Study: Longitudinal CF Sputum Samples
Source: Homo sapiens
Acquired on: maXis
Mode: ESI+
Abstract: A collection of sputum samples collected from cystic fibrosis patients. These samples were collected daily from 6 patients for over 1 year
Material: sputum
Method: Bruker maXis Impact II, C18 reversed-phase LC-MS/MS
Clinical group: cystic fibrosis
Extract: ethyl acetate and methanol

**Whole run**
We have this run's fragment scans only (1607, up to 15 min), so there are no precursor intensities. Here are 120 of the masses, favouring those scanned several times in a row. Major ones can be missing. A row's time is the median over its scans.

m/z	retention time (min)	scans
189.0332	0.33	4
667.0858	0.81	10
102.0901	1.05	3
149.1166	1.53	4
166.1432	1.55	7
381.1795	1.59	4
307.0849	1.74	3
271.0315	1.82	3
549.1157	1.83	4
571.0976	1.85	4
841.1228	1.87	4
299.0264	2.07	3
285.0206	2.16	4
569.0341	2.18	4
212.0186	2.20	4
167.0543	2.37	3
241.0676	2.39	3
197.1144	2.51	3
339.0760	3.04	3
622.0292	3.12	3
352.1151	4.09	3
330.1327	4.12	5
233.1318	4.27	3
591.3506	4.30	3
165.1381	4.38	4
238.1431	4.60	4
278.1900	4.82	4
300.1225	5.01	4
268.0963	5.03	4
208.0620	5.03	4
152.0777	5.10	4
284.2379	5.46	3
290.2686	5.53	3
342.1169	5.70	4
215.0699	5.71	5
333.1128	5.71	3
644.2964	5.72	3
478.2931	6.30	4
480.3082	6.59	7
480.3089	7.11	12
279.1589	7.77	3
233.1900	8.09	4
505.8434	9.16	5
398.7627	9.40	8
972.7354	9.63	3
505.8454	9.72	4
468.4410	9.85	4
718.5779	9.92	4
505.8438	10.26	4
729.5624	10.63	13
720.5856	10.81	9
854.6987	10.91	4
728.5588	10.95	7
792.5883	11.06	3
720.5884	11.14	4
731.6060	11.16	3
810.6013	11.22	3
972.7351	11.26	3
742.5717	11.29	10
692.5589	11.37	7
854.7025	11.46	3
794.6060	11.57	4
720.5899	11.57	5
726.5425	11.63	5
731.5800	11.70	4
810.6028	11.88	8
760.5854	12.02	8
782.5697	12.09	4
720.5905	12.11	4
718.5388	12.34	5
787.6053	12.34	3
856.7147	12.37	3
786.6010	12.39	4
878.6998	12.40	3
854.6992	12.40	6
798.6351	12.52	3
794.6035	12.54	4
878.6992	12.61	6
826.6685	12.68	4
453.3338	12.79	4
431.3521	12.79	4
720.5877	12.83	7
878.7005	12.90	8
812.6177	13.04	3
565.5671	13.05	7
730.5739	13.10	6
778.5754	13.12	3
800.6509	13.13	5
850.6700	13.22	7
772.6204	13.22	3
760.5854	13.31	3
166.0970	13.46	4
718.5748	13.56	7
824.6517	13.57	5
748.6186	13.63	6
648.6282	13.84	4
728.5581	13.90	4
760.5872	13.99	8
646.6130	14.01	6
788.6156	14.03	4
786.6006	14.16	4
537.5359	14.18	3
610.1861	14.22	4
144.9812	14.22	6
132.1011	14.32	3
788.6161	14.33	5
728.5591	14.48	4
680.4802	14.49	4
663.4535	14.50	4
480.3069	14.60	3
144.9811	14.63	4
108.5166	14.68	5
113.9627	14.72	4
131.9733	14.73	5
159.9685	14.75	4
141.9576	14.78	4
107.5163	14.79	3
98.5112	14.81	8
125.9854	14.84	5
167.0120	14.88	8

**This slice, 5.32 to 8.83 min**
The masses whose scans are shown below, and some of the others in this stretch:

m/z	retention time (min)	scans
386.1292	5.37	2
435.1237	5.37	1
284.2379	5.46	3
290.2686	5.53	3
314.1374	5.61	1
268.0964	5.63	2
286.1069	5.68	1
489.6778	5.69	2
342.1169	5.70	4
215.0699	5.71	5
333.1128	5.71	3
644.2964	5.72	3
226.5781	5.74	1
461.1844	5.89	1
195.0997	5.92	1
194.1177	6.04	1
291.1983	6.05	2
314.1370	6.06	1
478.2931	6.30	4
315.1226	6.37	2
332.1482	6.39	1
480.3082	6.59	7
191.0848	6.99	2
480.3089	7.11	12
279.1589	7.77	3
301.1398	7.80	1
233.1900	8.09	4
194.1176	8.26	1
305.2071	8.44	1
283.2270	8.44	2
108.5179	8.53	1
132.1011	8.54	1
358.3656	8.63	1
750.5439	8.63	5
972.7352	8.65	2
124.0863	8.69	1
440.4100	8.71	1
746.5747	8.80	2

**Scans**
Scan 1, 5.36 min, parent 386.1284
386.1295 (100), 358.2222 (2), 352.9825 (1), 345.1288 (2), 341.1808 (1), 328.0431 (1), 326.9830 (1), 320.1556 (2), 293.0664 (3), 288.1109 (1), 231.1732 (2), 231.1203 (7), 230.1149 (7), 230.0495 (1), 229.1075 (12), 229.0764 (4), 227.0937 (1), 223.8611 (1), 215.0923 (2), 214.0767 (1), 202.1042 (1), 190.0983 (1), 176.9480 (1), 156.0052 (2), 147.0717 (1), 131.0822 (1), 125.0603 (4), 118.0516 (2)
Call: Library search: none. Formula candidates: C16H25N3O4PS+, score 0.09. Low-mass fragments fit 125.0603 C7H9O2+.

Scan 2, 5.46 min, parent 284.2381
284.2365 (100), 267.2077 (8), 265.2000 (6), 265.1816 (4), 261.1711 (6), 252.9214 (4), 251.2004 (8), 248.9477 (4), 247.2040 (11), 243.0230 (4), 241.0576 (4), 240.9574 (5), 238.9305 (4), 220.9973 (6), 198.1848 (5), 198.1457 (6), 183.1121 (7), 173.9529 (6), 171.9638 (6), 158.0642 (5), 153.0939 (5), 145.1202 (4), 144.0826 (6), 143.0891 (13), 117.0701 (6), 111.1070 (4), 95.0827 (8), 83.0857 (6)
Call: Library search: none. No formula scored well. Low-mass fragments fit 117.0701 C9H9+, 83.0857 C6H11+.

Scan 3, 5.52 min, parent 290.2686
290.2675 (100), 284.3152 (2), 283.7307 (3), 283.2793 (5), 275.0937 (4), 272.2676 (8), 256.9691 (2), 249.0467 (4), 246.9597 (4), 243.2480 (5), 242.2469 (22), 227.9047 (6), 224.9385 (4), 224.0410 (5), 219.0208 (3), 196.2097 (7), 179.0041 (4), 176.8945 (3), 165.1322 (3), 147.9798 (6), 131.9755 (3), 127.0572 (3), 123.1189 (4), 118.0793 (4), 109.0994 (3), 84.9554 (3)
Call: Best ion formula, uncertain: C16H36NO3+.

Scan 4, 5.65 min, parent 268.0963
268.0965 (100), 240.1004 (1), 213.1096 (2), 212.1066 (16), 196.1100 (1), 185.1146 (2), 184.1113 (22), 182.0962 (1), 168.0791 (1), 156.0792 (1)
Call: The ion is C16H14NO3+. May be an in-source fragment.
Annotated peaks: 156.0792 C11H10N+; 184.1113 C13H14N+ loss of C3O3; 196.1100 C14H14N+ loss of C2O3; 212.1066 C14H14NO+ loss of C2O2; 268.0965 C16H14NO3+ precursor

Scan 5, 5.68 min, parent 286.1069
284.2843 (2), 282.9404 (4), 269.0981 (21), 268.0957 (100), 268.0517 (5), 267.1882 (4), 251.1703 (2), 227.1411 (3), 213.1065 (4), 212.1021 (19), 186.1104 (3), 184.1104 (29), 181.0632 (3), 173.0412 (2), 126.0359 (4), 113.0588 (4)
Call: [M+H]+ of C16H15NO4, probably Coumarin 343, O=C(O)c1cc2cc3c4c(c2oc1=O)CCCN4CCC3.
Chance of each structure for C16H15NO4 [M+H]+: Coumarin 343, O=C(O)c1cc2cc3c4c(c2oc1=O)CCCN4CCC3 0.81; none of these 0.19
Annotated peaks: 184.1104 C13H14N+; 268.0957 C16H14NO3+ loss of H2O

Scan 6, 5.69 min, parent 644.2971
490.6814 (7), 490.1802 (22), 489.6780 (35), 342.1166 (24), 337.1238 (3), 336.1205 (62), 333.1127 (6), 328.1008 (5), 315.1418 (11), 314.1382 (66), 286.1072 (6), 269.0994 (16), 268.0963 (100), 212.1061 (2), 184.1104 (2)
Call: [2M+NH4]+ of C18H19NO4; best candidate, uncertain: Coumarin 314, CCOC(=O)c1cc2cc3c4c(c2oc1=O)CCCN4CCC3. Another ion of the same compound would help confirm this.
Annotated peaks: 268.0963 C16H14NO3+; 286.1072 C16H16NO4+; 314.1382 C18H20NO4+; 328.1008 C14H18NO8+; 333.1127 C21H17O4+; 342.1166 C15H20NO8+; 490.1802 C28H28NO7+

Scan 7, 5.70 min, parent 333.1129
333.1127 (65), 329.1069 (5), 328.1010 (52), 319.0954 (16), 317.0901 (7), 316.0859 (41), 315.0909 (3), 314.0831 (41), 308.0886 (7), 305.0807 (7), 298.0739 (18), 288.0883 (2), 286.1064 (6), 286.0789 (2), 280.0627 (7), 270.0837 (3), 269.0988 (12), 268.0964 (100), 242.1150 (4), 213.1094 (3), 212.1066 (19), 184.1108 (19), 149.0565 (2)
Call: Reads as metal adduct ion.

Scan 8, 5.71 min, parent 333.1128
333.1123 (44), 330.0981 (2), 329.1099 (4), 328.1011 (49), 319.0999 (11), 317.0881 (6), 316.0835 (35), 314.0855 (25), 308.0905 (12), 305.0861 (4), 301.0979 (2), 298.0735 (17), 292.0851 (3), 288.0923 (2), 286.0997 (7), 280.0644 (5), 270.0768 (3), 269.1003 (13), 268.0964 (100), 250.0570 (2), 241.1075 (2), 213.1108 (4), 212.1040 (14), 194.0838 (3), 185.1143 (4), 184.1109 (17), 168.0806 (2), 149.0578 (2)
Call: Reads as metal adduct ion.

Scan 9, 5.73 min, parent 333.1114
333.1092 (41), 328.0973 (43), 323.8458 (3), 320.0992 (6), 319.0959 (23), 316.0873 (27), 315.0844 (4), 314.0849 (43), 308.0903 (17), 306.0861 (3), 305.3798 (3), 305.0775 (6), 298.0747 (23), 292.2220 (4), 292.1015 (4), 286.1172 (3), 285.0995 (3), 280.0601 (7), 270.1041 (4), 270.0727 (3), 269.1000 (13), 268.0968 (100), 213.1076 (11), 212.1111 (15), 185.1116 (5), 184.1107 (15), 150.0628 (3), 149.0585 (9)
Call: Reads as metal adduct ion.

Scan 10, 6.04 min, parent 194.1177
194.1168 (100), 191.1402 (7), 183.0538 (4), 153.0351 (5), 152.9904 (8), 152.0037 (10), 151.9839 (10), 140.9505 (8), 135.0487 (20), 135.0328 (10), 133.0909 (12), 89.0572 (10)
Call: Best ion formula, uncertain: C11H16NO2+. The call may need more than this one scan.

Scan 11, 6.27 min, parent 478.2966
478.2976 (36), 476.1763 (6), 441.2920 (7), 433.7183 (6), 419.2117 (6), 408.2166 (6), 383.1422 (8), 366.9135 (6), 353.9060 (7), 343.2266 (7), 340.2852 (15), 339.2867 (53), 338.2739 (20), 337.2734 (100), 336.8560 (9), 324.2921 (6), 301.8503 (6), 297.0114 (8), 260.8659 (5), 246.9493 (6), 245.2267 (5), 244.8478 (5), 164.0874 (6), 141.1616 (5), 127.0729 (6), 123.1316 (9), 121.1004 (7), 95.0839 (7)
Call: Probably LPE 18:2, C23H44NO7P, as [M+H]+. A better scan would help confirm this.
Annotated peaks: 95.0839 C7H11+; 121.1004 C9H13+; 245.2267 C18H29+; 337.2734 C21H37O3+; 339.2867 C21H39O3+; 340.2852 C20H38NO3+; 408.2166 C18H35NO7P+ loss of C5H10

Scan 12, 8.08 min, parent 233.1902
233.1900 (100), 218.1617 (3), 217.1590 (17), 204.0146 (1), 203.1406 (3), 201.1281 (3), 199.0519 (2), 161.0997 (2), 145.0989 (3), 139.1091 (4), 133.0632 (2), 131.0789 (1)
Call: Best ion formula, uncertain: C16H25O+. The call may need more than this one scan.

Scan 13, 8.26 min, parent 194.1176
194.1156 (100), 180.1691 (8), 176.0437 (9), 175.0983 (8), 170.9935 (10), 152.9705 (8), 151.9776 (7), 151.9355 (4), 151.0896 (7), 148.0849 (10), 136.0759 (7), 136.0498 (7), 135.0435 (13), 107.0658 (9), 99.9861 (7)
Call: C11H16NO2+; most likely C11H15NO2 as [M+H]+. No structure assigned.

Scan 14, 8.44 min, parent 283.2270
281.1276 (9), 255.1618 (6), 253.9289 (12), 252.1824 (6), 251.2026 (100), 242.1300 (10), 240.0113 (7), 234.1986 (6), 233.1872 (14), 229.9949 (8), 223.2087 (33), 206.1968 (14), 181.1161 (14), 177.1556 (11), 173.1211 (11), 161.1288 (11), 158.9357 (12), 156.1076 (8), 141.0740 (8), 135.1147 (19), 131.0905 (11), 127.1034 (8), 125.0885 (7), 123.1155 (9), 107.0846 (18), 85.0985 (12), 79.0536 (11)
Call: Best ion formula, uncertain: C17H31O3+.

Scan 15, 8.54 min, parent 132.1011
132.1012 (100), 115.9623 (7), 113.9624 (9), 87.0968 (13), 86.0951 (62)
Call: [M+H]+ of C6H13NO2; a weak lead is Leucine, CC(C)CC(N)C(=O)O or something close to it. Likely class: Carboxylic acids and derivatives.
Annotated peaks: 86.0951 C5H12N+ loss of CH2O2; 132.1012 C6H14NO2+ precursor

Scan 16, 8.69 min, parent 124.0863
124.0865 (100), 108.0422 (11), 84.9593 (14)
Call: The ion is C6H10N3+. A better scan would help confirm this.

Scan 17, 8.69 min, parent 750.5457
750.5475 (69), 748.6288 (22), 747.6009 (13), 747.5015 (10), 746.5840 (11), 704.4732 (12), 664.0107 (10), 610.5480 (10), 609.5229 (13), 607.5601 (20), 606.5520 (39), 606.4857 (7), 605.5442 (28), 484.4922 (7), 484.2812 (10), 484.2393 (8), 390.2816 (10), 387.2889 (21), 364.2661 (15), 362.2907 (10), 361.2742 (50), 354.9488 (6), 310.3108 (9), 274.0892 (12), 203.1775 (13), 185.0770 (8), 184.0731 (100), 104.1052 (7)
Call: Best ion formula, uncertain: C43H77NO7P+. A better scan would help confirm this.
Annotated peaks: 104.1052 C5H14NO+; 203.1775 C15H23+; 310.3108 C20H40NO+; 361.2742 C23H37O3+; 387.2889 C25H39O3+; 484.2812 C25H43NO6P+; 609.5229 C41H69O3+; 750.5475 C43H77NO7P+ precursor

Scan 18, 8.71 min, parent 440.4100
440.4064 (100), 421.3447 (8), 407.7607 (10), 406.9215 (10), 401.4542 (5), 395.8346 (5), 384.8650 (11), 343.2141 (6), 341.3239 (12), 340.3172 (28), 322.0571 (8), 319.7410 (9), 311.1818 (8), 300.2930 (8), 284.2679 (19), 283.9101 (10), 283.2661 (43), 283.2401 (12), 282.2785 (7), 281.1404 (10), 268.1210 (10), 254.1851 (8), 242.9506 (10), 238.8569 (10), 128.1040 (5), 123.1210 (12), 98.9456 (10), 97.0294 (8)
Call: Best ion formula, uncertain: C27H54NO3+. The call may need more than this one scan.

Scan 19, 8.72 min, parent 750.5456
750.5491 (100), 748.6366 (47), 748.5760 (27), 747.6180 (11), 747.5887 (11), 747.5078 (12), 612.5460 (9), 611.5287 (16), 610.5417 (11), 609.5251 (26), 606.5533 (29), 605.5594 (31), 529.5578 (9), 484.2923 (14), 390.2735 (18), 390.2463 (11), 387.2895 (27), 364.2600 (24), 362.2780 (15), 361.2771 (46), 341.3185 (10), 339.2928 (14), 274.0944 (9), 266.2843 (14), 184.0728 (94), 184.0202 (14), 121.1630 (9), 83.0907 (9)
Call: Best ion formula, uncertain: C43H77NO7P+. A better scan would help confirm this.
Annotated peaks: 266.2843 C18H36N+; 341.3185 C25H41+; 387.2895 C25H39O3+; 390.2735 C20H41NO4P+; 609.5251 C41H69O3+; 750.5491 C43H77NO7P+ precursor

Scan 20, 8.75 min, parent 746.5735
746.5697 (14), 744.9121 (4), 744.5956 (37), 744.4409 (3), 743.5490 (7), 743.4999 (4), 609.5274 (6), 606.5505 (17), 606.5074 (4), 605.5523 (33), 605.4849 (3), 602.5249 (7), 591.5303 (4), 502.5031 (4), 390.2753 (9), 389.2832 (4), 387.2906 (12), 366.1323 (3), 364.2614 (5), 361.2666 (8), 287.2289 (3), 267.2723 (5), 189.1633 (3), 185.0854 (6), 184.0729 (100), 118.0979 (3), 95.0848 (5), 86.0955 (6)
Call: Best ion formula, uncertain: C41H81NO8P+.
Annotated peaks: 86.0955 C5H12N+; 95.0848 C7H11+; 602.5249 C35H73NO4P+; 605.5523 C39H73O4+; 746.5697 C41H81NO8P+ precursor

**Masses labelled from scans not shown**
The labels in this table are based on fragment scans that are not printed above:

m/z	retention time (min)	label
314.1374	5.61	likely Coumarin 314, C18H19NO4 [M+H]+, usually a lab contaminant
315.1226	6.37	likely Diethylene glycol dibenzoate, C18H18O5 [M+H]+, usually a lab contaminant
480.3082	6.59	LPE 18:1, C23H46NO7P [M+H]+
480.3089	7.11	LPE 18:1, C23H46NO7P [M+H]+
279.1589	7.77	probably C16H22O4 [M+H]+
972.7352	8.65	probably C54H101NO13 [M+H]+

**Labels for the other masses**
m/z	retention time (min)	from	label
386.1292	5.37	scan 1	unassigned
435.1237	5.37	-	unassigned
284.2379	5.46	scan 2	unassigned
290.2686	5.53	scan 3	tentatively C16H36NO3+
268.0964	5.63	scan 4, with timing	probably [M+H-H2O]+ of the molecule that gives 286.1069 (likely Coumarin 343), usually a lab contaminant
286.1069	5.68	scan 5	likely Coumarin 343, C16H15NO4 [M+H]+, usually a lab contaminant
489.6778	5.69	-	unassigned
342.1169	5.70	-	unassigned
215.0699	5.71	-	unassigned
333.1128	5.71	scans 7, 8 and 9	probably a metal adduct ion
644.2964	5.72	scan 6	tentatively Coumarin 314, C18H19NO4 [2M+NH4]+, usually a lab contaminant
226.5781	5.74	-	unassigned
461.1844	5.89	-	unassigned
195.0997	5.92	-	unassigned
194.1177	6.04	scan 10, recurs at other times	tentatively C11H16NO2+ (perhaps background, or a peak's tail)
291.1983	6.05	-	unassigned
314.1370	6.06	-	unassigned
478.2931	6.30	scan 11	likely LPE 18:2, C23H44NO7P [M+H]+
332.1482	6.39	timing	probably [M+NH4]+ of the molecule that gives 315.1226 (likely Diethylene glycol dibenzoate), usually a lab contaminant
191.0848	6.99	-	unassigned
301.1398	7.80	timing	probably [M+Na]+ of the molecule that gives 279.1589 (C16H22O4)
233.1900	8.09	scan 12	tentatively C16H25O+
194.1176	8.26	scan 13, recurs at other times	probably C11H15NO2 [M+H]+ (perhaps background, or a peak's tail)
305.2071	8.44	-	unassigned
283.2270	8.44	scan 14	tentatively C17H31O3+
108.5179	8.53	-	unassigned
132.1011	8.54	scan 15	tentatively Leucine or an isomer, C6H13NO2 [M+H]+
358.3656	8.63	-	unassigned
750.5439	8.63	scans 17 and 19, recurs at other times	tentatively C43H77NO7P+ (perhaps background, or a peak's tail)
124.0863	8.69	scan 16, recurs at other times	probably C6H10N3+ (perhaps background, or a peak's tail)
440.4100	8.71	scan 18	tentatively C27H54NO3+
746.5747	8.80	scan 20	tentatively C41H81NO8P+

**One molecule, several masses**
- At 5.68 min, 2 masses probably come from one molecule, likely Coumarin 343 (C16H15NO4), usually a lab contaminant: 286.1069 [M+H]+ and 268.0964 [M+H-H2O]+.
- At 6.37 min, 2 masses probably come from one molecule, likely Diethylene glycol dibenzoate (C18H18O5), usually a lab contaminant: 315.1226 [M+H]+ and 332.1482 [M+NH4]+.
- At 7.77 min, 2 masses probably come from one molecule, C16H22O4: 279.1589 [M+H]+ and 301.1398 [M+Na]+.